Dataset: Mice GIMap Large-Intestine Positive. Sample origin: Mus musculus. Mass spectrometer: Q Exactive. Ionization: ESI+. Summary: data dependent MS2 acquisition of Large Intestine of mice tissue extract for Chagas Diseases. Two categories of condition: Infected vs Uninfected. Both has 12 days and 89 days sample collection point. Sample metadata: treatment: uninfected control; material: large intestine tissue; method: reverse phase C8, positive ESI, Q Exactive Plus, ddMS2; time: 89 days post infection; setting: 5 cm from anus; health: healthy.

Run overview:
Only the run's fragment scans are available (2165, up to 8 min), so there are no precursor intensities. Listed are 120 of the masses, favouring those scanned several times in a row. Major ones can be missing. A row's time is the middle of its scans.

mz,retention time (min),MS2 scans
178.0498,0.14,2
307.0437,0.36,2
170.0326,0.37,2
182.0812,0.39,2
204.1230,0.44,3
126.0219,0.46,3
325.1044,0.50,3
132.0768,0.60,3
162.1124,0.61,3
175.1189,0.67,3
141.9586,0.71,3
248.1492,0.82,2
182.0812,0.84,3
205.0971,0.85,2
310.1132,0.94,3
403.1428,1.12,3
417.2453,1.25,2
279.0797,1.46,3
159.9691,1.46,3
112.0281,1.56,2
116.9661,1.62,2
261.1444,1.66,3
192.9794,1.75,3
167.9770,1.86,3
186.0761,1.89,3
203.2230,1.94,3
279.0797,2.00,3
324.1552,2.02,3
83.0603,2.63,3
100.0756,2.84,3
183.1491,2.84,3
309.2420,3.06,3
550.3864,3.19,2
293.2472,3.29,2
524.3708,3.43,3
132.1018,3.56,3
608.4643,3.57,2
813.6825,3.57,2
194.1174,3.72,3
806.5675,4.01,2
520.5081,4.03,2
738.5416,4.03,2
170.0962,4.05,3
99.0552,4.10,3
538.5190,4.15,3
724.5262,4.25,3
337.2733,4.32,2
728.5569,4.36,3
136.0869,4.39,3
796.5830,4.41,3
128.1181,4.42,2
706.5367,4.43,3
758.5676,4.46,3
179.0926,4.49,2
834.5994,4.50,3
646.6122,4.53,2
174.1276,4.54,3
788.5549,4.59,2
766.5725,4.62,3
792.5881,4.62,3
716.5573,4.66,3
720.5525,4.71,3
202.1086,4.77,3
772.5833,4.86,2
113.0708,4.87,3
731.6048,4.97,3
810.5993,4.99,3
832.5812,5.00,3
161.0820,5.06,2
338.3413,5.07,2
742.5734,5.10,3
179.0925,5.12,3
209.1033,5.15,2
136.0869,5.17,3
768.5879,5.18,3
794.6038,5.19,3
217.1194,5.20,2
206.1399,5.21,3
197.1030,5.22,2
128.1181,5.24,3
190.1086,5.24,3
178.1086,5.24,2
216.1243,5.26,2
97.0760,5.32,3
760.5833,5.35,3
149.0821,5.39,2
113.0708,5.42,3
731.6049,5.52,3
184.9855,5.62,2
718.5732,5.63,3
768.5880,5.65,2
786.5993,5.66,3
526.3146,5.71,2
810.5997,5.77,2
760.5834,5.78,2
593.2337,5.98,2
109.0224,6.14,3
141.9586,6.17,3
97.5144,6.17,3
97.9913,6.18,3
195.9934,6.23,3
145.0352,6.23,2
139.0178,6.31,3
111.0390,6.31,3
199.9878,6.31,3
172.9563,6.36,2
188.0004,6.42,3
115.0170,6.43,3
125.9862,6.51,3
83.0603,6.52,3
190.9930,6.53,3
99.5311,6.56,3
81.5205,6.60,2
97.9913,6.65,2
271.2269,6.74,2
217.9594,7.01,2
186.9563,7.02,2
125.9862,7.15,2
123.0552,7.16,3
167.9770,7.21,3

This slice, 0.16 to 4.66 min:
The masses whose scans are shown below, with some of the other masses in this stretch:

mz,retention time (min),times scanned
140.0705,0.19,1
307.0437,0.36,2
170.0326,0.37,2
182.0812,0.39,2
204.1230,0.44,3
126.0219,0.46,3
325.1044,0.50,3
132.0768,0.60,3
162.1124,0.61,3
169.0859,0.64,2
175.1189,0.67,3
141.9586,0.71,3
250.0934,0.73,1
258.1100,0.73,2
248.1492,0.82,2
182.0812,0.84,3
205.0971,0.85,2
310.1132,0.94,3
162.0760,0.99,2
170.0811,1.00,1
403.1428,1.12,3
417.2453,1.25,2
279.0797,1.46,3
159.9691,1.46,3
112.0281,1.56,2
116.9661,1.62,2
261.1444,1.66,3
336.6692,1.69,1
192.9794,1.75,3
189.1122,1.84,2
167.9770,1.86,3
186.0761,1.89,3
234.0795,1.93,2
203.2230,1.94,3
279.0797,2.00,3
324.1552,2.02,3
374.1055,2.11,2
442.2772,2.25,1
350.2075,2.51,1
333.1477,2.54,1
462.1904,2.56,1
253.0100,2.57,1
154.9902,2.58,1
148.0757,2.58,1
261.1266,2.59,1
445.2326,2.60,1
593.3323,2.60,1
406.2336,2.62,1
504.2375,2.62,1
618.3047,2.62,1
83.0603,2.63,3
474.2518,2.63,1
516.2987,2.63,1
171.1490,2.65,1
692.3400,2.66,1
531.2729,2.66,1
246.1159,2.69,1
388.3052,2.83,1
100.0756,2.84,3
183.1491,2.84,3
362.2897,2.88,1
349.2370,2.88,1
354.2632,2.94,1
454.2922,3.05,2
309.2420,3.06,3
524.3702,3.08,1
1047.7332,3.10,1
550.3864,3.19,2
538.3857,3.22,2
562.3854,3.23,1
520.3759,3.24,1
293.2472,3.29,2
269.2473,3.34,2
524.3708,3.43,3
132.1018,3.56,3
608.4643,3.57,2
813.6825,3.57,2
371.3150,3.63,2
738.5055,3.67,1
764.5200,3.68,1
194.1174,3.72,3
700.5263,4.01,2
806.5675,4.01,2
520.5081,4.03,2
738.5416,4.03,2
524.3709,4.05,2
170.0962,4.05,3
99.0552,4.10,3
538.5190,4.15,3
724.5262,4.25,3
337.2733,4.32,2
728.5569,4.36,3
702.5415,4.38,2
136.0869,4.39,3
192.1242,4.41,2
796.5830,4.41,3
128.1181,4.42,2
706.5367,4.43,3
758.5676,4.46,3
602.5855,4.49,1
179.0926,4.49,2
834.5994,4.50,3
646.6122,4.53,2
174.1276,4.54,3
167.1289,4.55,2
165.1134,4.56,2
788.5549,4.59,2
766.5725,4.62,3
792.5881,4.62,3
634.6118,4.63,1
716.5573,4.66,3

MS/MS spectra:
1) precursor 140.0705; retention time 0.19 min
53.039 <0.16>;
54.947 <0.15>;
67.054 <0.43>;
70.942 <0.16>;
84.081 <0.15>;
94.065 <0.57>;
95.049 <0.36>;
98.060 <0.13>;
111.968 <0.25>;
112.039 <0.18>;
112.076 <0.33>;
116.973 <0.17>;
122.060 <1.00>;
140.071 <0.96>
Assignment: The ion is C7H10NO2+.
Peaks:
  m/z 53.039 C4H5+ (C3H5NO2 lost)
  m/z 67.054 C5H7+ (C2H3NO2 lost)
  m/z 84.081 C5H10N+ (C2O2 lost)
  m/z 94.065 C6H8N+ (CH2O2 lost)
  m/z 95.049 C6H7O+ (CH3NO lost)
  m/z 98.060 C5H8NO+ (C2H2O lost)
  m/z 112.039 C5H6NO2+ (C2H4 lost)
  m/z 112.076 C6H10NO+ (CO lost)
  m/z 122.060 C7H8NO+ (H2O lost)
  m/z 140.071 precursor

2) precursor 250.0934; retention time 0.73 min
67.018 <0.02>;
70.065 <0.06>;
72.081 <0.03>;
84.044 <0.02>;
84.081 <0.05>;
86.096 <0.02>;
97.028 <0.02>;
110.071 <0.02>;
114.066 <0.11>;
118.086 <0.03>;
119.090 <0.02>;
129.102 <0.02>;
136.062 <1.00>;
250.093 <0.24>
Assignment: The ion is C10H12N5O3+.
Peaks:
  m/z 70.065 C4H8N+ (C6H4N4O3 lost)
  m/z 114.066 C4H8N3O+ (C6H4N2O2 lost)
  m/z 136.062 C5H6N5+ (C5H6O3 lost)
  m/z 250.093 precursor

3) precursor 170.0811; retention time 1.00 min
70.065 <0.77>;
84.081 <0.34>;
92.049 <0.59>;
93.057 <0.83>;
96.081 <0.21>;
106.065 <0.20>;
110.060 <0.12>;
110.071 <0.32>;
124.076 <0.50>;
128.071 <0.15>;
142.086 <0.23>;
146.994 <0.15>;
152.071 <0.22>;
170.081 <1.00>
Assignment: The ion is C8H12NO3+.
Peaks:
  m/z 70.065 C4H8N+ (C4H4O3 lost)
  m/z 84.081 C5H10N+ (C3H2O3 lost)
  m/z 92.049 C6H6N+ (C2H6O3 lost)
  m/z 93.057 C6H7N+•
  m/z 96.081 C6H10N+ (C2H2O3 lost)
  m/z 106.065 C7H8N+ (CH2O2 + H2O lost)
  m/z 110.060 C6H8NO+ (C2H4O2 lost)
  m/z 124.076 C7H10NO+ (CH2O2 lost)
  m/z 128.071 C6H10NO2+ (C2H2O lost)
  m/z 142.086 C7H12NO2+ (CO lost)
  m/z 152.071 C8H10NO2+ (H2O lost)
  m/z 170.081 precursor

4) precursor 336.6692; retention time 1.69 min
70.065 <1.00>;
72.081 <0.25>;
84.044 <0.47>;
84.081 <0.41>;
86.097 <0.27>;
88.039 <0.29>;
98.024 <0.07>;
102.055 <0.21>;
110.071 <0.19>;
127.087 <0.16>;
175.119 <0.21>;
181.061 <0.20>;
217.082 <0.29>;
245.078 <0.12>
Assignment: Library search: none. No formula scored well. Low-mass fragments fit 127.087 C6H11N2O+, 110.071 C5H8N3+, 102.055 C4H8NO2+, 98.024 C4H4NO2+, 88.039 C3H6NO2+, 86.097 C5H12N+, 84.081 C5H10N+, 84.044 C4H6NO+, 72.081 C4H10N+, 70.065 C4H8N+. Possible markers: 110.071 (histidine immonium), 86.097 (leucine or isoleucine immonium), 84.081 (lysine or pipecolate immonium).

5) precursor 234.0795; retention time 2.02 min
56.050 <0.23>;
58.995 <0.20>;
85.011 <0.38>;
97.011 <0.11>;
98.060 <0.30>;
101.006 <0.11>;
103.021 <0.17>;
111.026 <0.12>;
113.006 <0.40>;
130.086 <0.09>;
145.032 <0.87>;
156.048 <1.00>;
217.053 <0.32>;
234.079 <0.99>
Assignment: The ion is C9H16NO4S+. Class: Carboxylic acids and derivatives.
Peaks:
  m/z 56.050 C3H6N+ (C6H10O4S lost)
  m/z 58.995 C2H3S+ (C7H13NO4 lost)
  m/z 85.011 C4H5S+ (C5H11NO4 lost)
  m/z 97.011 C5H5S+ (C4H11NO4 lost)
  m/z 98.060 C5H8NO+ (C4H8O3S lost)
  m/z 101.006 C4H5OS+ (C5H11NO3 lost)
  m/z 103.021 C4H7OS+ (C5H9NO3 lost)
  m/z 111.026 C6H7S+ (C3H9NO4 lost)
  m/z 113.006 C5H5OS+ (C4H11NO3 lost)
  m/z 130.086 C6H12NO2+ (C3H4O2S lost)
  m/z 145.032 C6H9O2S+ (C3H7NO2 lost)
  m/z 156.048 C7H10NOS+ (C2H6O3 lost)
  m/z 217.053 C9H13O4S+ (NH3 lost)
  m/z 234.079 precursor

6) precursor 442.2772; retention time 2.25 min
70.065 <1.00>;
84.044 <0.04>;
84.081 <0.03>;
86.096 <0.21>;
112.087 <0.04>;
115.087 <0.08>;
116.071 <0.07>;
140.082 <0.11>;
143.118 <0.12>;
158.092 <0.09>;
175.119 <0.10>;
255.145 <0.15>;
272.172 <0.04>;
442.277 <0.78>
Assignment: Ion C19H36N7O5+, likely [M+H]+ of C19H35N7O5; structure open. Class: Polypeptides.
Peaks:
  m/z 70.065 C4H8N+
  m/z 86.096 C5H12N+
  m/z 112.087 C5H10N3+
  m/z 115.087 C5H11N2O+
  m/z 116.071 C5H10NO2+
  m/z 140.082 C6H10N3O+
  m/z 143.118 C7H15N2O+
  m/z 158.092 C6H12N3O2+
  m/z 175.119 C6H15N4O2+
  m/z 255.145 C11H19N4O3+ (C8H17N3O2 lost)
  m/z 272.172 C11H22N5O3+ (C8H14N2O2 lost)
  m/z 442.277 precursor

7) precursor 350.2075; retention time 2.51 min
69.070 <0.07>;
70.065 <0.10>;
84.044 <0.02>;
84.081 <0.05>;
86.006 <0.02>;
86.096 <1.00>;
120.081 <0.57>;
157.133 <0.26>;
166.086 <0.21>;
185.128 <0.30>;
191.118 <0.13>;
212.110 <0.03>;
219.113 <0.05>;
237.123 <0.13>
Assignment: [M+H]+ of C18H27N3O4; probably Ile-Ala-Phe, CCC(C)C(N)C(=O)NC(C)C(=O)NC(Cc1ccccc1)C(=O)O or a near isomer. Class: Polypeptides.
Peaks:
  m/z 69.070 C5H9+
  m/z 70.065 C4H8N+
  m/z 84.081 C5H10N+
  m/z 86.096 C5H12N+
  m/z 120.081 C8H10N+
  m/z 157.133 C8H17N2O+ (C10H11NO3 lost)
  m/z 166.086 C9H12NO2+ (C9H16N2O2 lost)
  m/z 185.128 C9H17N2O2+ (C9H11NO2 lost)
  m/z 191.118 C11H15N2O+ (C7H13NO3 lost)
  m/z 219.113 C12H15N2O2+ (C6H13NO2 lost)
  m/z 237.123 C12H17N2O3+ (C6H11NO lost)

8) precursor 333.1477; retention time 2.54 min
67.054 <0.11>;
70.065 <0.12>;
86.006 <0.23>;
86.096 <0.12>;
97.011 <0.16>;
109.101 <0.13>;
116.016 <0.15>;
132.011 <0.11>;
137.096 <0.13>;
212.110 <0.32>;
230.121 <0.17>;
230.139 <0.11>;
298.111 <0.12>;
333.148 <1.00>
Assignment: Best ion formula, uncertain: C14H25N2O5S+.
Peaks:
  m/z 67.054 C5H7+
  m/z 70.065 C4H8N+
  m/z 86.006 C3H4NS+
  m/z 86.096 C5H12N+
  m/z 97.011 C5H5S+
  m/z 109.101 C8H13+
  m/z 116.016 C4H6NOS+
  m/z 132.011 C4H6NO2S+
  m/z 137.096 C9H13O+ (C5H12N2O4S lost)
  m/z 212.110 C11H18NOS+ (C3H7NO4 lost)
  m/z 230.121 C11H20NO2S+ (C3H5NO3 lost)
  m/z 230.139 C11H20NO4+ (C3H5NOS lost)
  m/z 298.111 C14H20NO4S+ (H2O + NH3 lost)
  m/z 333.148 precursor

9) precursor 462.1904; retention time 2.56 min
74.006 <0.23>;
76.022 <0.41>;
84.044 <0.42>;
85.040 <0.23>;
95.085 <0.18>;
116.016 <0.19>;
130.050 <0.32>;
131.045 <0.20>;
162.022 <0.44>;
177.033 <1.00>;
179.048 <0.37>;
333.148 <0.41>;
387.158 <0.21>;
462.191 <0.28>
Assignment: Ion C19H32N3O8S+, likely [M+H]+ of C19H31N3O8S; structure open. Class: Carboxylic acids and derivatives.
Peaks:
  m/z 74.006 C2H4NS+
  m/z 76.022 C2H6NS+
  m/z 84.044 C4H6NO+
  m/z 85.040 C3H5N2O+
  m/z 95.085 C7H11+
  m/z 116.016 C4H6NOS+
  m/z 130.050 C5H8NO3+
  m/z 131.045 C4H7N2O3+
  m/z 162.022 C5H8NO3S+
  m/z 333.148 C14H25N2O5S+ (C5H7NO3 lost)
  m/z 387.158 C17H27N2O6S+ (C2H5NO2 lost)
  m/z 462.191 precursor
Possible structures for C19H31N3O8S [M+H]+ (probability):
  CCCCCC1OC(=O)CC1SCC(NC(=O)CCC(N)C(=O)O)C(=O)NCC(=O)O (in silico), p=8%
  CCCCC=CC(CC(=O)O)SCC(NC(=O)CCC(N)C(=O)O)C(=O)NCC(=O)O (in silico), p=3%
  not listed, p=89%

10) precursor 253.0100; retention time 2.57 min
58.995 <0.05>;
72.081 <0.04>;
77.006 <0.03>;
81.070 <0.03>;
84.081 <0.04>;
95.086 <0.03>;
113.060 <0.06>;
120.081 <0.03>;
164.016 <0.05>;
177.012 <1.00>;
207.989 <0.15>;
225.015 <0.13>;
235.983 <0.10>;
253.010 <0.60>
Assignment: Tentatively Oc1ccc2nc(C3=NC(O)CS3)sc2c1 (C10H8N2O2S2, [M+H]+). Class: Benzothiazoles.
Peaks:
  m/z 58.995 C2H3S+ (C8H6N2O2S lost)
  m/z 164.016 C8H6NOS+ (C2H3NOS lost)
  m/z 177.012 C8H5N2OS+ (C2H4OS lost)
  m/z 207.989 C9H6NOS2+ (CH3NO lost)
  m/z 225.015 C9H9N2OS2+ (CO lost)
  m/z 235.983 C10H6NO2S2+ (NH3 lost)
  m/z 253.010 precursor
Possible structures for C10H8N2O2S2 [M+H]+ (probability):
  Oc1ccc2nc(C3=NC(O)CS3)sc2c1, p=60%
  Oc1cccc2sc(C3=NC(O)CS3)nc12 (in silico), p=3%
  not listed, p=37%

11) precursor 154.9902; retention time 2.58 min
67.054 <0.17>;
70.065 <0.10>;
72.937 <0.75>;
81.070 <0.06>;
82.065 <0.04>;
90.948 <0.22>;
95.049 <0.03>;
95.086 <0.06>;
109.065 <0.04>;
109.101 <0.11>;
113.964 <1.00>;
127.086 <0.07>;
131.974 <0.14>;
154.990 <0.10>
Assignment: Likely iron adduct ion: FeC4H7N2O+.

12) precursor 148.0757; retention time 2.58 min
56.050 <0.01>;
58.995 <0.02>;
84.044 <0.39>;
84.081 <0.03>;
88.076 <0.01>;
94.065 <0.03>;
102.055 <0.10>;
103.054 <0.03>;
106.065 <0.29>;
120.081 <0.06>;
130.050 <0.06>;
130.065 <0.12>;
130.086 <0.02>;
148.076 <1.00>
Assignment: Tentatively O=C1CCc2ccccc2N1 (C9H9NO, [M+H]+).
Peaks:
  m/z 84.044 C4H6NO+ (C5H4 lost)
  m/z 94.065 C6H8N+ (C3H2O lost)
  m/z 103.054 C8H7+ (CH3NO lost)
  m/z 106.065 C7H8N+ (C2H2O lost)
  m/z 120.081 C8H10N+ (CO lost)
  m/z 130.065 C9H8N+ (H2O lost)
  m/z 148.076 precursor
Possible structures for C9H9NO [M+H]+ (probability):
  O=C1CCc2ccccc2N1, p=59%
  not listed, p=41%

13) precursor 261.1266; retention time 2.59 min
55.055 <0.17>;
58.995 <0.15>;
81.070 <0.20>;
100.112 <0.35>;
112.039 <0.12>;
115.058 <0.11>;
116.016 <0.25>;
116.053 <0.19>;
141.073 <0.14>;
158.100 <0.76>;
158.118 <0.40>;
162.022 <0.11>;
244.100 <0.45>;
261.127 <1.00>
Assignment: [M+H]+ of C11H20N2O3S; a weak lead is 2-[(2-pentyl-1,3-thiazolidine-4-carbonyl)amino]acetic acid, CCCCCC1NC(C(=O)NCC(=O)O)CS1 or something close to it. Class: Carboxylic acids and derivatives.
Peaks:
  m/z 55.055 C4H7+
  m/z 58.995 C2H3S+
  m/z 81.070 C6H9+ (C5H12N2O3S lost)
  m/z 100.112 C6H14N+ (C5H7NO3S lost)
  m/z 112.039 C5H6NO2+ (C6H15NOS lost)
  m/z 115.058 C6H11S+ (C5H10N2O3 lost)
  m/z 116.016 C4H6NOS+ (C7H15NO2 lost)
  m/z 116.053 C5H10NS+ (C6H11NO3 lost)
  m/z 141.073 C8H13S+ (C3H8N2O3 lost)
  m/z 158.100 C8H16NS+ (C3H5NO3 lost)
  m/z 158.118 C8H16NO2+ (C3H5NOS lost)
  m/z 162.022 C5H8NO3S+ (C6H13N lost)
  m/z 244.100 C11H18NO3S+ (NH3 lost)
  m/z 261.127 precursor

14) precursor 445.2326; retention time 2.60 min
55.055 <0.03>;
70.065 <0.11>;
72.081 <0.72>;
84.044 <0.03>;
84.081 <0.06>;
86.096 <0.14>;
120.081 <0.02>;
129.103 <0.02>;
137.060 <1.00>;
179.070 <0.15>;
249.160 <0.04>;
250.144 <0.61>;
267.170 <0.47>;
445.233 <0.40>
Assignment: Tentatively JBIR-94, COc1cc(CCC(=O)NCCCCNC(=O)CCc2ccc(O)c(OC)c2)ccc1O (C24H32N2O6, [M+H]+). Class: Phenols.
Peaks:
  m/z 70.065 C4H8N+
  m/z 72.081 C4H10N+
  m/z 84.081 C5H10N+
  m/z 86.096 C5H12N+
  m/z 137.060 C8H9O2+
  m/z 179.070 C10H11O3+
  m/z 249.160 C14H21N2O2+ (C10H12O4 lost)
  m/z 250.144 C14H20NO3+ (C10H13NO3 lost)
  m/z 267.170 C14H23N2O3+ (C10H10O3 lost)
  m/z 445.233 precursor
Possible structures for C24H32N2O6 [M+H]+ (probability):
  JBIR-94, COc1cc(CCC(=O)NCCCCNC(=O)CCc2ccc(O)c(OC)c2)ccc1O, p=68%
  not listed, p=32%

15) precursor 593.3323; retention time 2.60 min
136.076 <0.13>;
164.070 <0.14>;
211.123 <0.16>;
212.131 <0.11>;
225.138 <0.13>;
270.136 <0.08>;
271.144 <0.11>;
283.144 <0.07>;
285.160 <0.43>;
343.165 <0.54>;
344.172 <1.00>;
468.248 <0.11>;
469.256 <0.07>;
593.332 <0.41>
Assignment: Ion C33H45N4O6+, likely [M+H]+ of C33H44N4O6; structure open. Class: Tetrapyrroles and derivatives.
Peaks:
  m/z 136.076 C8H10NO+
  m/z 164.070 C9H10NO2+
  m/z 211.123 C14H15N2+
  m/z 212.131 C14H16N2+•
  m/z 225.138 C15H17N2+
  m/z 271.144 C16H19N2O2+
  m/z 283.144 C17H19N2O2+
  m/z 285.160 C17H21N2O2+
  m/z 343.165 C19H23N2O4+
  m/z 344.172 C19H24N2O4+•
  m/z 468.248 C26H34N3O5+ (C7H11NO lost)
  m/z 593.332 precursor
Possible structures for C33H44N4O6 [M+H]+ (probability):
  CCC1=C(C)C(CC2=NC(=Cc3[nH]c(CC4NC(=O)C(C)C4CC)c(C)c3CCC(=O)O)C(CCC(=O)O)=C2C)NC1=O (in silico), p=17%
  not listed, p=83%

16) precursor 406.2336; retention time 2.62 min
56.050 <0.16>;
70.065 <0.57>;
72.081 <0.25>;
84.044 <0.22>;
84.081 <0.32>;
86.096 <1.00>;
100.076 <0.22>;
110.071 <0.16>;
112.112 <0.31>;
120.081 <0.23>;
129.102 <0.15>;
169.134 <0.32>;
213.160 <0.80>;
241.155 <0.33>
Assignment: Best ion formula, uncertain: C21H32N3O5+. Class: Carboxylic acids and derivatives.
Peaks:
  m/z 56.050 C3H6N+
  m/z 70.065 C4H8N+
  m/z 72.081 C4H10N+
  m/z 84.044 C4H6NO+
  m/z 84.081 C5H10N+
  m/z 86.096 C5H12N+
  m/z 100.076 C5H10NO+
  m/z 110.071 C5H8N3+
  m/z 112.112 C7H14N+
  m/z 120.081 C8H10N+
  m/z 129.102 C6H13N2O+
  m/z 169.134 C9H17N2O+
  m/z 213.160 C11H21N2O2+ (C10H11NO3 lost)
  m/z 241.155 C12H21N2O3+ (C9H11NO2 lost)

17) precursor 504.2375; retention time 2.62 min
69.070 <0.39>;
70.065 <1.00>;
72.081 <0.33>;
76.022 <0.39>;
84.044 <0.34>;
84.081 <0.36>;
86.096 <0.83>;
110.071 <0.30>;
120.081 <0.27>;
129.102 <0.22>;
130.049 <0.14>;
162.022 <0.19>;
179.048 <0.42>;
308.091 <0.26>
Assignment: Ion C22H38N3O8S+, likely [M+H]+ of C22H37N3O8S; structure open. Class: Carboxylic acids and derivatives. A better scan would help confirm this.
Peaks:
  m/z 69.070 C5H9+
  m/z 70.065 C4H8N+
  m/z 72.081 C4H10N+
  m/z 76.022 C2H6NS+
  m/z 84.044 C4H6NO+
  m/z 84.081 C5H10N+
  m/z 86.096 C5H12N+
  m/z 110.071 C5H8N3+
  m/z 120.081 C8H10N+
  m/z 129.102 C6H13N2O+
  m/z 130.049 C5H8NO3+
  m/z 162.022 C5H8NO3S+
  m/z 308.091 C10H18N3O6S+ (C12H20O2 lost)

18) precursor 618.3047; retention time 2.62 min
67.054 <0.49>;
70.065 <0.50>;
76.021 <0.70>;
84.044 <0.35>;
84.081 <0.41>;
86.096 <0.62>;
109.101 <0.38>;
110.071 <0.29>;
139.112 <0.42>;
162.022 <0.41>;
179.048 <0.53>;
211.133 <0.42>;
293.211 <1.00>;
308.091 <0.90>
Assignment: Best ion formula, uncertain: C28H48N3O10S+.
Peaks:
  m/z 67.054 C5H7+
  m/z 70.065 C4H8N+
  m/z 76.021 C2H6NS+
  m/z 84.044 C4H6NO+
  m/z 84.081 C5H10N+
  m/z 86.096 C5H12N+
  m/z 109.101 C8H13+
  m/z 110.071 C5H8N3+
  m/z 139.112 C9H15O+
  m/z 162.022 C5H8NO3S+
  m/z 211.133 C12H19O3+
  m/z 293.211 C18H29O3+
Possible structures for C28H47N3O10S [M+H]+ (probability):
  CCCCCC(O)C(C=CC(=O)CCCCCCCC(=O)O)SCC(NC(=O)CCC(N)C(=O)O)C(=O)NCC(=O)O (in silico), p=11%
  not listed, p=89%

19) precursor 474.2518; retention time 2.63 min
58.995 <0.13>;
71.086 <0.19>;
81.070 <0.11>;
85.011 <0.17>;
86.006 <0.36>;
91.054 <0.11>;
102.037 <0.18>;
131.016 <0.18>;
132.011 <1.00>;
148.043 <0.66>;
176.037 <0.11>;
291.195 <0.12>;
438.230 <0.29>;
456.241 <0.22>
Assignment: Ion C23H40NO7S+, likely [M+H]+ of C23H39NO7S; structure open. Class: Carboxylic acids and derivatives.
Peaks:
  m/z 58.995 C2H3S+
  m/z 71.086 C5H11+
  m/z 81.070 C6H9+
  m/z 85.011 C4H5S+
  m/z 86.006 C3H4NS+
  m/z 91.054 C7H7+
  m/z 102.037 C4H8NS+
  m/z 131.016 C5H7O2S+
  m/z 132.011 C4H6NO2S+
  m/z 148.043 C5H10NO2S+
  m/z 176.037 C6H10NO3S+
  m/z 291.195 C18H27O3+ (C5H13NO4S lost)
  m/z 438.230 C23H36NO5S+ (2 H2O lost)
  m/z 456.241 C23H38NO6S+ (H2O lost)

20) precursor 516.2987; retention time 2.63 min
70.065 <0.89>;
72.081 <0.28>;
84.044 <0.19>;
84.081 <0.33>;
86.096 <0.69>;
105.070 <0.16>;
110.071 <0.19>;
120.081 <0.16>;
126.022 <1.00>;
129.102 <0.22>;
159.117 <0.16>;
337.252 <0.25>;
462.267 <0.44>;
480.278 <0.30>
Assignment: Ion C26H46NO7S+, likely [M+H]+ of C26H45NO7S; structure open. Class: Steroids and steroid derivatives.
Peaks:
  m/z 70.065 C4H8N+
  m/z 72.081 C4H10N+
  m/z 84.044 C4H6NO+
  m/z 84.081 C5H10N+
  m/z 86.096 C5H12N+
  m/z 105.070 C8H9+
  m/z 120.081 C8H10N+
  m/z 126.022 C2H8NO3S+
  m/z 159.117 C12H15+
  m/z 337.252 C24H33O+
  m/z 462.267 C26H40NO4S+ (3 H2O lost)
  m/z 480.278 C26H42NO5S+ (2 H2O lost)
Possible structures for C26H45NO7S [M+H]+ (probability):
  CC(CCC(=O)NCCS(=O)(=O)O)C1CCC2C3(O)CCC4CC(O)CCC4(C)C3CC(O)C12C, p=8%
  taurohyocholic acid, CC(CCC(=O)NCCS(=O)(=O)O)C1CCC2C3C(O)C(O)C4CC(O)CCC4(C)C3CCC12C, p=3%
  not listed, p=89%

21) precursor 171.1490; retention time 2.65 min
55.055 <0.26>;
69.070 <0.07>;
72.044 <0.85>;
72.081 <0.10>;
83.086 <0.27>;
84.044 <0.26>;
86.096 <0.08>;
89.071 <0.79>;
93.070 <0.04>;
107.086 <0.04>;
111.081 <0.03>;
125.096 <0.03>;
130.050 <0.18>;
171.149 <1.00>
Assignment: Ion C9H19N2O+, likely [M+H]+ of C9H18N2O; structure open.
Peaks:
  m/z 55.055 C4H7+ (C5H12N2O lost)
  m/z 69.070 C5H9+ (C4H10N2O lost)
  m/z 72.044 C3H6NO+ (C6H13N lost)
  m/z 72.081 C4H10N+ (C5H9NO lost)
  m/z 83.086 C6H11+ (C3H8N2O lost)
  m/z 84.044 C4H6NO+ (C5H13N lost)
  m/z 86.096 C5H12N+ (C4H7NO lost)
  m/z 89.071 C3H9N2O+ (C6H10 lost)
  m/z 93.070 C7H9+
  m/z 107.086 C8H11+
  m/z 171.149 precursor
Possible structures for C9H18N2O [M+H]+ (probability):
  3-Cyclohexyl-1,1-dimethylurea, CN(C)C(=O)NC1CCCCC1, p=27%
  not listed, p=73%

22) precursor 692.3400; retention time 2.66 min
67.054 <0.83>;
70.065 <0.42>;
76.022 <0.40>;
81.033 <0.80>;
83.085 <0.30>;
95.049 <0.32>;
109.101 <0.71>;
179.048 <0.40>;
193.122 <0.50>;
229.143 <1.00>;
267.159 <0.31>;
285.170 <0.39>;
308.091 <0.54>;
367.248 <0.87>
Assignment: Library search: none. No formula scored well. Low-mass fragments fit 109.101 C8H13+, 95.049 C6H7O+, 83.085 C6H11+, 81.033 C5H5O+, 70.065 C4H8N+, 67.054 C5H7+. Possible markers: 70.065 (proline immonium).

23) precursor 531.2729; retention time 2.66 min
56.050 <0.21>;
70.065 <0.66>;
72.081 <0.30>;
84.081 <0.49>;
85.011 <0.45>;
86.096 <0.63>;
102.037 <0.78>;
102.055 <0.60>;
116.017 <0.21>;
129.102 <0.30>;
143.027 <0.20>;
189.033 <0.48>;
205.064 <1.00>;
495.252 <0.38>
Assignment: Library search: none. Candidate ion formulas, none certain: C25H43N2O8S+ 0.85. If right, neutral C25H42N2O8S, [M+H]+. If C25H43N2O8S+: fragments: 495.252 C25H39N2O6S+, 143.027 C5H7N2OS+, 129.102 C6H13N2O+, 116.017 C4H6NOS+, 102.055 C4H8NO2+, 102.037 C4H8NS+, 86.096 C5H12N+, 85.011 C4H5S+, 84.081 C5H10N+, 72.081 C4H10N+, 70.065 C4H8N+, 56.050 C3H6N+. Precursor loses 2 H2O to 495.252.

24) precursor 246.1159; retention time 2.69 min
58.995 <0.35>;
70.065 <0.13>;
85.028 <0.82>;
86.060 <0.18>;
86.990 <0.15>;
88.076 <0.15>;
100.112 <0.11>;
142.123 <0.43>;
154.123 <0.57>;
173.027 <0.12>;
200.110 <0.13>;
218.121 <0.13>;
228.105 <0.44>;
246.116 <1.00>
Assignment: The ion is C11H20NO3S+. Class: Carboxylic acids and derivatives.
Peaks:
  m/z 58.995 C2H3S+ (C9H17NO3 lost)
  m/z 70.065 C4H8N+ (C7H12O3S lost)
  m/z 85.028 C4H5O2+ (C7H15NOS lost)
  m/z 86.060 C4H8NO+ (C7H12O2S lost)
  m/z 86.990 C3H3OS+ (C8H17NO2 lost)
  m/z 88.076 C4H10NO+ (C7H10O2S lost)
  m/z 100.112 C6H14N+ (C5H6O3S lost)
  m/z 142.123 C8H16NO+ (C3H4O2S lost)
  m/z 154.123 C9H16NO+ (C2H4O2S lost)
  m/z 173.027 C7H9O3S+ (C4H11N lost)
  m/z 200.110 C10H18NOS+ (CH2O2 lost)
  m/z 218.121 C10H20NO2S+ (CO lost)
  m/z 228.105 C11H18NO2S+ (H2O lost)
  m/z 246.116 precursor
Possible structures for C11H21NO4S [M+H-H2O]+ (probability):
  CCCCCCC(O)C(=O)NC(CS)C(=O)O (in silico), p=8%
  CCCCCC(O)CC(=O)NC(CS)C(=O)O (in silico), p=3%
  not listed, p=89%

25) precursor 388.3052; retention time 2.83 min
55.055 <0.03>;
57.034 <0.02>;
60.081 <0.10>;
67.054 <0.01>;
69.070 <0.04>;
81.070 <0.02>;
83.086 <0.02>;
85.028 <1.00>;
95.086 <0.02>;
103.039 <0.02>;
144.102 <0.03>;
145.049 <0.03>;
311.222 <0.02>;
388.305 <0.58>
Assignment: Fragments are those of a acylcarnitine. Mass fits CAR 14:0;O, C21H41NO5, as [M+H]+.
Peaks:
  m/z 60.081 C3H10N+
  m/z 85.028 C4H5O2+
  m/z 388.305 precursor

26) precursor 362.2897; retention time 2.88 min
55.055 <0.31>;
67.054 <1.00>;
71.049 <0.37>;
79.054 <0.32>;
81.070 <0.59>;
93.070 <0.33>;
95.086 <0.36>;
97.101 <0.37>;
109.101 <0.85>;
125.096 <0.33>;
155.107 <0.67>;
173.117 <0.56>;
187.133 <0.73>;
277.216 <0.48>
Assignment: The ion is C19H40NO5+. Class: Fatty Acyls.
Peaks:
  m/z 55.055 C4H7+
  m/z 67.054 C5H7+
  m/z 71.049 C4H7O+
  m/z 79.054 C6H7+
  m/z 81.070 C6H9+
  m/z 93.070 C7H9+
  m/z 95.086 C7H11+
  m/z 97.101 C7H13+
  m/z 109.101 C8H13+
  m/z 125.096 C8H13O+
  m/z 155.107 C9H15O2+
  m/z 173.117 C9H17O3+ (C10H23NO2 lost)
  m/z 187.133 C10H19O3+ (C9H21NO2 lost)
  m/z 277.216 C18H29O2+

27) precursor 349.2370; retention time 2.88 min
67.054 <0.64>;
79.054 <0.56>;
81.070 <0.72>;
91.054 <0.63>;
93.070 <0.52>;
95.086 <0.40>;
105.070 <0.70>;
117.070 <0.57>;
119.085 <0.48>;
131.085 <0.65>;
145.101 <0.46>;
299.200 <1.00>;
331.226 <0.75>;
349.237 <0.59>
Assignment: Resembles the [M+H-H2O]+ spectrum of Prostaglandin A1 (CCCCCC(O)C=CC1C=CC(=O)C1CCCCCCC(=O)O, m/z 319.2268); the precursor differs by +CH2O. Ion formula C21H33O4+. Treat the relationship as a lead only.
Peaks:
  m/z 67.054 C5H7+
  m/z 79.054 C6H7+
  m/z 81.070 C6H9+
  m/z 91.054 C7H7+
  m/z 93.070 C7H9+
  m/z 95.086 C7H11+
  m/z 105.070 C8H9+
  m/z 117.070 C9H9+
  m/z 119.085 C9H11+
  m/z 131.085 C10H11+
  m/z 145.101 C11H13+
  m/z 331.226 C21H31O3+ (H2O lost)
  m/z 349.237 precursor

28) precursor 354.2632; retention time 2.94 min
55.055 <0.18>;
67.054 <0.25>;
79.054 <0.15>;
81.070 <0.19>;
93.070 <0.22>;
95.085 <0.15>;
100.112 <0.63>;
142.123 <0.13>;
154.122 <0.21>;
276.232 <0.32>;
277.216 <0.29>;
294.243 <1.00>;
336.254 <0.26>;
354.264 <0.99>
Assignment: The ion is C20H36NO4+.
Peaks:
  m/z 55.055 C4H7+
  m/z 67.054 C5H7+
  m/z 79.054 C6H7+
  m/z 81.070 C6H9+
  m/z 93.070 C7H9+
  m/z 95.085 C7H11+
  m/z 100.112 C6H14N+
  m/z 142.123 C8H16NO+
  m/z 154.122 C9H16NO+
  m/z 276.232 C18H30NO+ (C2H6O3 lost)
  m/z 277.216 C18H29O2+ (C2H7NO2 lost)
  m/z 294.243 C18H32NO2+ (C2H4O2 lost)
  m/z 336.254 C20H34NO3+ (H2O lost)
  m/z 354.264 precursor

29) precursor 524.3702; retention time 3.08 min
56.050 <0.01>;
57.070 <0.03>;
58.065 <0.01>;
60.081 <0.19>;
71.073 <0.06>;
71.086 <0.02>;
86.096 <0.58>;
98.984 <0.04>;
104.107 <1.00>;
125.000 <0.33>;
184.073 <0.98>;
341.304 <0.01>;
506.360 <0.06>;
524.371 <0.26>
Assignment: lysophosphatidylcholine; LPC 18:0; C26H54NO7P; [M+H]+.
Peaks:
  m/z 60.081 C3H10N+
  m/z 86.096 C5H12N+
  m/z 104.107 C5H14NO+
  m/z 125.000 C2H6O4P+
  m/z 184.073 C5H15NO4P+
  m/z 506.360 C26H53NO6P+ (H2O lost)
  m/z 524.371 precursor

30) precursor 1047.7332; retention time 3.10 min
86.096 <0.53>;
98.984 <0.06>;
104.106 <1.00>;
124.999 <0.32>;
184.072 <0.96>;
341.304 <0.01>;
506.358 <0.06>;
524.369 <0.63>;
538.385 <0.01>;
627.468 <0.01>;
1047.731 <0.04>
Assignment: Elutes with scan 29, and the two masses fit one molecule, C26H54NO7P, as [M+H]+ there and [2M+H]+ here. So this ion is probably C52H109N2O14P2+.
Peaks:
  m/z 86.096 C5H12N+
  m/z 98.984 H4O4P+
  m/z 104.106 C5H14NO+
  m/z 124.999 C2H6O4P+
  m/z 184.072 C5H15NO4P+
  m/z 1047.731 precursor

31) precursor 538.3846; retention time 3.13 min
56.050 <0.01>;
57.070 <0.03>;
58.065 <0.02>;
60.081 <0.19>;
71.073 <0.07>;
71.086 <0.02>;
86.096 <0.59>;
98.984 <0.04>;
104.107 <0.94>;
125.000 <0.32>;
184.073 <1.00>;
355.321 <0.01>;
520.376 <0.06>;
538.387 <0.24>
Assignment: [M+H]+ of LPC 19:0, C27H56NO7P (rule-based lipid annotation). The spectrum gives chain length, not branching or attachment site.
Peaks:
  m/z 60.081 C3H10N+
  m/z 86.096 C5H12N+
  m/z 104.107 C5H14NO+
  m/z 125.000 C2H6O4P+
  m/z 184.073 C5H15NO4P+
  m/z 520.376 C27H55NO6P+ (H2O lost)
  m/z 538.387 precursor

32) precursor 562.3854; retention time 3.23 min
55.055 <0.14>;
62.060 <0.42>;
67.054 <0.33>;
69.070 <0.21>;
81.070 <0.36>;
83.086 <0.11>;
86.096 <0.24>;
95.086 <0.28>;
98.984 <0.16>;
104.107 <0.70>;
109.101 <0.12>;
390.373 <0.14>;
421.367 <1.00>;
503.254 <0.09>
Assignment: Lipid: LPE 24:2 (C29H56NO7P, [M+H]+).
Peaks:
  m/z 55.055 C4H7+
  m/z 62.060 C2H8NO+
  m/z 67.054 C5H7+
  m/z 69.070 C5H9+
  m/z 81.070 C6H9+
  m/z 83.086 C6H11+
  m/z 95.086 C7H11+
  m/z 98.984 H4O4P+
  m/z 109.101 C8H13+
  m/z 390.373 C26H48NO+ (C3H9O6P lost)
  m/z 421.367 C27H49O3+ (C2H8NO4P lost)

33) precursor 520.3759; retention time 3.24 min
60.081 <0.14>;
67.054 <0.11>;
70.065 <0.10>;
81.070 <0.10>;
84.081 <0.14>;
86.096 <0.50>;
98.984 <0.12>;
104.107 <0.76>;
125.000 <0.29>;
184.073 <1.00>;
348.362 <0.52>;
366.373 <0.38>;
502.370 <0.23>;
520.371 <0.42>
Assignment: Appears at about the same time as scan 31, and the two masses fit one molecule, C27H56NO7P, as [M+H]+ there and [M+H-H2O]+ here. That would make the ion C27H55NO6P+.
Peaks:
  m/z 60.081 C3H10N+
  m/z 67.054 C5H7+
  m/z 70.065 C4H8N+
  m/z 81.070 C6H9+
  m/z 84.081 C5H10N+
  m/z 86.096 C5H12N+
  m/z 98.984 H4O4P+
  m/z 104.107 C5H14NO+
  m/z 125.000 C2H6O4P+
  m/z 184.073 C5H15NO4P+
  m/z 348.362 C24H46N+ (C3H9O6P lost)
  m/z 366.373 C24H48NO+ (C3H7O5P lost)
  m/z 520.371 precursor

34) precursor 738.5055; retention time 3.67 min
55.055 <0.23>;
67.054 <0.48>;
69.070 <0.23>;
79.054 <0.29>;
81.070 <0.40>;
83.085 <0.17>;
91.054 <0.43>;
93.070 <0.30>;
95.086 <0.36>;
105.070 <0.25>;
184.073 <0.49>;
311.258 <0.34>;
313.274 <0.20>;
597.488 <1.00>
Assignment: The ion is C41H73NO8P+. Class: Glycerophospholipids.
Peaks:
  m/z 55.055 C4H7+
  m/z 67.054 C5H7+
  m/z 69.070 C5H9+
  m/z 79.054 C6H7+
  m/z 81.070 C6H9+
  m/z 83.085 C6H11+
  m/z 91.054 C7H7+
  m/z 93.070 C7H9+
  m/z 95.086 C7H11+
  m/z 105.070 C8H9+
  m/z 184.073 C5H15NO4P+
  m/z 311.258 C19H35O3+
  m/z 313.274 C19H37O3+
  m/z 597.488 C39H65O4+ (C2H8NO4P lost)

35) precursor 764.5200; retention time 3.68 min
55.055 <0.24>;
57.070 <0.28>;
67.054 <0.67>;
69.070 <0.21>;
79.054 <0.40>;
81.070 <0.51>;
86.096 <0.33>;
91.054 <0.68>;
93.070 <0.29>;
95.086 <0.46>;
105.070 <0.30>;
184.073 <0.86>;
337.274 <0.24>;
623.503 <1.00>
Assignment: The ion is C43H75NO8P+. Class: Glycerophospholipids.
Peaks:
  m/z 55.055 C4H7+
  m/z 57.070 C4H9+
  m/z 67.054 C5H7+
  m/z 69.070 C5H9+
  m/z 79.054 C6H7+
  m/z 81.070 C6H9+
  m/z 86.096 C5H12N+
  m/z 91.054 C7H7+
  m/z 93.070 C7H9+
  m/z 95.086 C7H11+
  m/z 105.070 C8H9+
  m/z 184.073 C5H15NO4P+
  m/z 337.274 C21H37O3+
  m/z 623.503 C41H67O4+ (C2H8NO4P lost)

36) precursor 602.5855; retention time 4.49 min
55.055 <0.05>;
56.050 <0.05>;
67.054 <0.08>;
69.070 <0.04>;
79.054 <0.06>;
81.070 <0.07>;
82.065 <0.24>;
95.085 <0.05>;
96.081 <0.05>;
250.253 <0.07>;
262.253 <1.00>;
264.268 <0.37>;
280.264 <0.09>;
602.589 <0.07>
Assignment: Cer 40:2;O2, C40H77NO3, [M+H-H2O]+; ceramide by its class-specific fragments. Only the total of carbons and double bonds is known.
Peaks:
  m/z 55.055 C4H7+
  m/z 56.050 C3H6N+
  m/z 67.054 C5H7+
  m/z 69.070 C5H9+
  m/z 79.054 C6H7+
  m/z 81.070 C6H9+
  m/z 82.065 C5H8N+
  m/z 95.085 C7H11+
  m/z 96.081 C6H10N+
  m/z 250.253 C17H32N+
  m/z 262.253 C18H32N+
  m/z 264.268 C18H34N+
  m/z 280.264 C18H34NO+
  m/z 602.589 precursor

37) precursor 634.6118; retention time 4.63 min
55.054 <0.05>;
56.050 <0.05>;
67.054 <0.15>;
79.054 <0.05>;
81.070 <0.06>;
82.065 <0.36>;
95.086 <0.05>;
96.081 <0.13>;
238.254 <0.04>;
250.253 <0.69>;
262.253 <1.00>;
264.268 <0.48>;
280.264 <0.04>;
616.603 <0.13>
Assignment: Ion C41H80NO3+, likely [M+H]+ of C41H79NO3; structure open.
Peaks:
  m/z 55.054 C4H7+
  m/z 56.050 C3H6N+
  m/z 67.054 C5H7+
  m/z 79.054 C6H7+
  m/z 81.070 C6H9+
  m/z 82.065 C5H8N+
  m/z 95.086 C7H11+
  m/z 96.081 C6H10N+
  m/z 250.253 C17H32N+
  m/z 262.253 C18H32N+
  m/z 264.268 C18H34N+
  m/z 280.264 C18H34NO+
  m/z 616.603 C41H78NO2+ (H2O lost)

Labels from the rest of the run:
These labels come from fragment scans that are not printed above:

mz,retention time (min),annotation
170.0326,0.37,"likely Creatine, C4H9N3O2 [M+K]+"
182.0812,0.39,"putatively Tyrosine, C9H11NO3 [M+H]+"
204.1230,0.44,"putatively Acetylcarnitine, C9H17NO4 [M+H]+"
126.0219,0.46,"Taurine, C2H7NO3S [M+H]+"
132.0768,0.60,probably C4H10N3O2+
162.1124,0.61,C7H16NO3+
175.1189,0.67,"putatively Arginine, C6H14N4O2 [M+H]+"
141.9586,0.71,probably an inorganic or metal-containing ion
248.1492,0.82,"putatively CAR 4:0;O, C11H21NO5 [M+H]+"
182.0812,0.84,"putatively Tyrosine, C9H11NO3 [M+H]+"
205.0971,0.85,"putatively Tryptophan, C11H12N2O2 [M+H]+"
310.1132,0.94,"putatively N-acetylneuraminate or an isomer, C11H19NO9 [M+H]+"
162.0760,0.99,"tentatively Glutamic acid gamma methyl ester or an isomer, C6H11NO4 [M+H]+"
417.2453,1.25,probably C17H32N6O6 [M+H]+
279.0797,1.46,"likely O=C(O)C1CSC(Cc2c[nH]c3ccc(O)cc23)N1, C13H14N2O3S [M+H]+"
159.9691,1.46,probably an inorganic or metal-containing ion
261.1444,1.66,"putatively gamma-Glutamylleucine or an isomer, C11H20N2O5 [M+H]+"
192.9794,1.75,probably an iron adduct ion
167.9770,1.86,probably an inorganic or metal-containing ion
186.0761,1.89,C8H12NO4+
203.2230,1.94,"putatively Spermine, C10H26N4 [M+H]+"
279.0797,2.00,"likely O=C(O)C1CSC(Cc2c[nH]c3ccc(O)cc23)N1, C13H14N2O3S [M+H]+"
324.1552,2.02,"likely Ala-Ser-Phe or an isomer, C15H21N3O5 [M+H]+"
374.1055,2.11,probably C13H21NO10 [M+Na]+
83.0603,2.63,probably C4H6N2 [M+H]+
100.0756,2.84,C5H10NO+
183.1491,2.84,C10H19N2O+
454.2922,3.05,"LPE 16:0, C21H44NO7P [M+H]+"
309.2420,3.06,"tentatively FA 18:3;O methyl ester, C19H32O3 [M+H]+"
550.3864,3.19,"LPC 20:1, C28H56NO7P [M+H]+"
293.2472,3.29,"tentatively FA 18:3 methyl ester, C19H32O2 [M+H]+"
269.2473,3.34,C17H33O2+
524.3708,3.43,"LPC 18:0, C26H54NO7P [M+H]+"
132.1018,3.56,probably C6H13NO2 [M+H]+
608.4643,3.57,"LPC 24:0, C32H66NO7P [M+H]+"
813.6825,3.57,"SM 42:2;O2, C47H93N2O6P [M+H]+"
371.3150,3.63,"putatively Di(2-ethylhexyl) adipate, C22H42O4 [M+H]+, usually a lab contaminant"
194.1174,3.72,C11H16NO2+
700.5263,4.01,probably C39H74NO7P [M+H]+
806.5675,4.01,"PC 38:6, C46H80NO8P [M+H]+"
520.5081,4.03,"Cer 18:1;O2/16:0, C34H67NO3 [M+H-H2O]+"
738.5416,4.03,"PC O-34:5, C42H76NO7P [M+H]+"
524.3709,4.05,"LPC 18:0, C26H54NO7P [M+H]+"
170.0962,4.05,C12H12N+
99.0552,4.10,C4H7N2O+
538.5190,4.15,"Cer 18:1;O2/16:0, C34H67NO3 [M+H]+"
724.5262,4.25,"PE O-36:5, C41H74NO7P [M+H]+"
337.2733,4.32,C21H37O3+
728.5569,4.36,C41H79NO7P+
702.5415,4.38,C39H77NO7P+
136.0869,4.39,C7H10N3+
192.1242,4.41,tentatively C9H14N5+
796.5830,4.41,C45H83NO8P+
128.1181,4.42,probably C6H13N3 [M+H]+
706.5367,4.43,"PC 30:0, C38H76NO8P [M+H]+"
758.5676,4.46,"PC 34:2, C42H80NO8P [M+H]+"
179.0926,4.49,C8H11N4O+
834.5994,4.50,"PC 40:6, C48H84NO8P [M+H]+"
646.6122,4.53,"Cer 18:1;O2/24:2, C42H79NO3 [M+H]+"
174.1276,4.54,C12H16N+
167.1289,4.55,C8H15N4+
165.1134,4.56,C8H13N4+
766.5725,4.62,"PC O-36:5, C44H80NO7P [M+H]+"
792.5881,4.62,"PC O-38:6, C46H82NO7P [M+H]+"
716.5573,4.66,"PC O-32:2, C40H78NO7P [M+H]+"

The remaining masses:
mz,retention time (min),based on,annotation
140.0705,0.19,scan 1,C7H10NO2+
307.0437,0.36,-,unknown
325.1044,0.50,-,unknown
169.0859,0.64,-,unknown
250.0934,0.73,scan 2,C10H12N5O3+
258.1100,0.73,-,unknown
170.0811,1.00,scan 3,C8H12NO3+
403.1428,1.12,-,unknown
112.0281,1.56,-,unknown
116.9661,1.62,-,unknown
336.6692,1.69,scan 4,unknown
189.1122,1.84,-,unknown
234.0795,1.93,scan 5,C9H16NO4S+
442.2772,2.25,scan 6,probably C19H35N7O5 [M+H]+
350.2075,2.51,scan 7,"likely Ile-Ala-Phe or an isomer, C18H27N3O4 [M+H]+"
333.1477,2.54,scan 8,tentatively C14H25N2O5S+
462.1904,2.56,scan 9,probably C19H31N3O8S [M+H]+
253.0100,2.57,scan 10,"tentatively Oc1ccc2nc(C3=NC(O)CS3)sc2c1, C10H8N2O2S2 [M+H]+"
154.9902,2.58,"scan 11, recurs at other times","probably an iron adduct ion (perhaps background, or a peak's tail)"
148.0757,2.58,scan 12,"tentatively O=C1CCc2ccccc2N1, C9H9NO [M+H]+"
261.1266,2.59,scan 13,"tentatively 2-[(2-pentyl-1,3-thiazolidine-4-carbonyl)amino]acetic acid or an isomer, C11H20N2O3S [M+H]+"
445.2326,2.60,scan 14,"tentatively JBIR-94, C24H32N2O6 [M+H]+"
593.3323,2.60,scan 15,probably C33H44N4O6 [M+H]+
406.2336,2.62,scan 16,tentatively C21H32N3O5+
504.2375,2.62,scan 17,probably C22H37N3O8S [M+H]+
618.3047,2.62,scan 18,tentatively C28H48N3O10S+
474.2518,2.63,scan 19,probably C23H39NO7S [M+H]+
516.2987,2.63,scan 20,probably C26H45NO7S [M+H]+
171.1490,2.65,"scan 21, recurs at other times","probably C9H18N2O [M+H]+ (perhaps background, or a peak's tail)"
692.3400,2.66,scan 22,unknown
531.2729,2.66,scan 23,unknown
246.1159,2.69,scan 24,C11H20NO3S+
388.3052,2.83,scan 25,"CAR 14:0;O, C21H41NO5 [M+H]+"
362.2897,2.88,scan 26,C19H40NO5+
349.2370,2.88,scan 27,C21H33O4+
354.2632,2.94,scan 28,C20H36NO4+
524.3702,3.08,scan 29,"LPC 18:0, C26H54NO7P [M+H]+"
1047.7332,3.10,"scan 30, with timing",probably [2M+H]+ of the molecule that gives 524.3702 (LPC 18:0)
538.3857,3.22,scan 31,"LPC 19:0, C27H56NO7P [M+H]+"
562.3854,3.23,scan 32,"LPE 24:2, C29H56NO7P [M+H]+"
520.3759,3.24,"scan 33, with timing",probably [M+H-H2O]+ of the molecule that gives 538.3857 (LPC 19:0)
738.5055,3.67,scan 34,C41H73NO8P+
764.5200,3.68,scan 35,C43H75NO8P+
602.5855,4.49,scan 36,"Cer 40:2;O2, C40H77NO3 [M+H-H2O]+"
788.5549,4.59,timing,probably [M+Na]+ of the molecule that gives 766.5725 (PC O-36:5)
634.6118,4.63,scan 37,probably C41H79NO3 [M+H]+

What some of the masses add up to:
- At 3.08 min, 2 masses probably come from one molecule, LPC 18:0 (C26H54NO7P): 524.3702 [M+H]+ and 1047.7332 [2M+H]+.
- At 3.22 min, 2 masses probably come from one molecule, LPC 19:0 (C27H56NO7P): 538.3857 [M+H]+ and 520.3759 [M+H-H2O]+.
- At 4.62 min, 2 masses probably come from one molecule, PC O-36:5 (C44H80NO7P): 766.5725 [M+H]+ and 788.5549 [M+Na]+.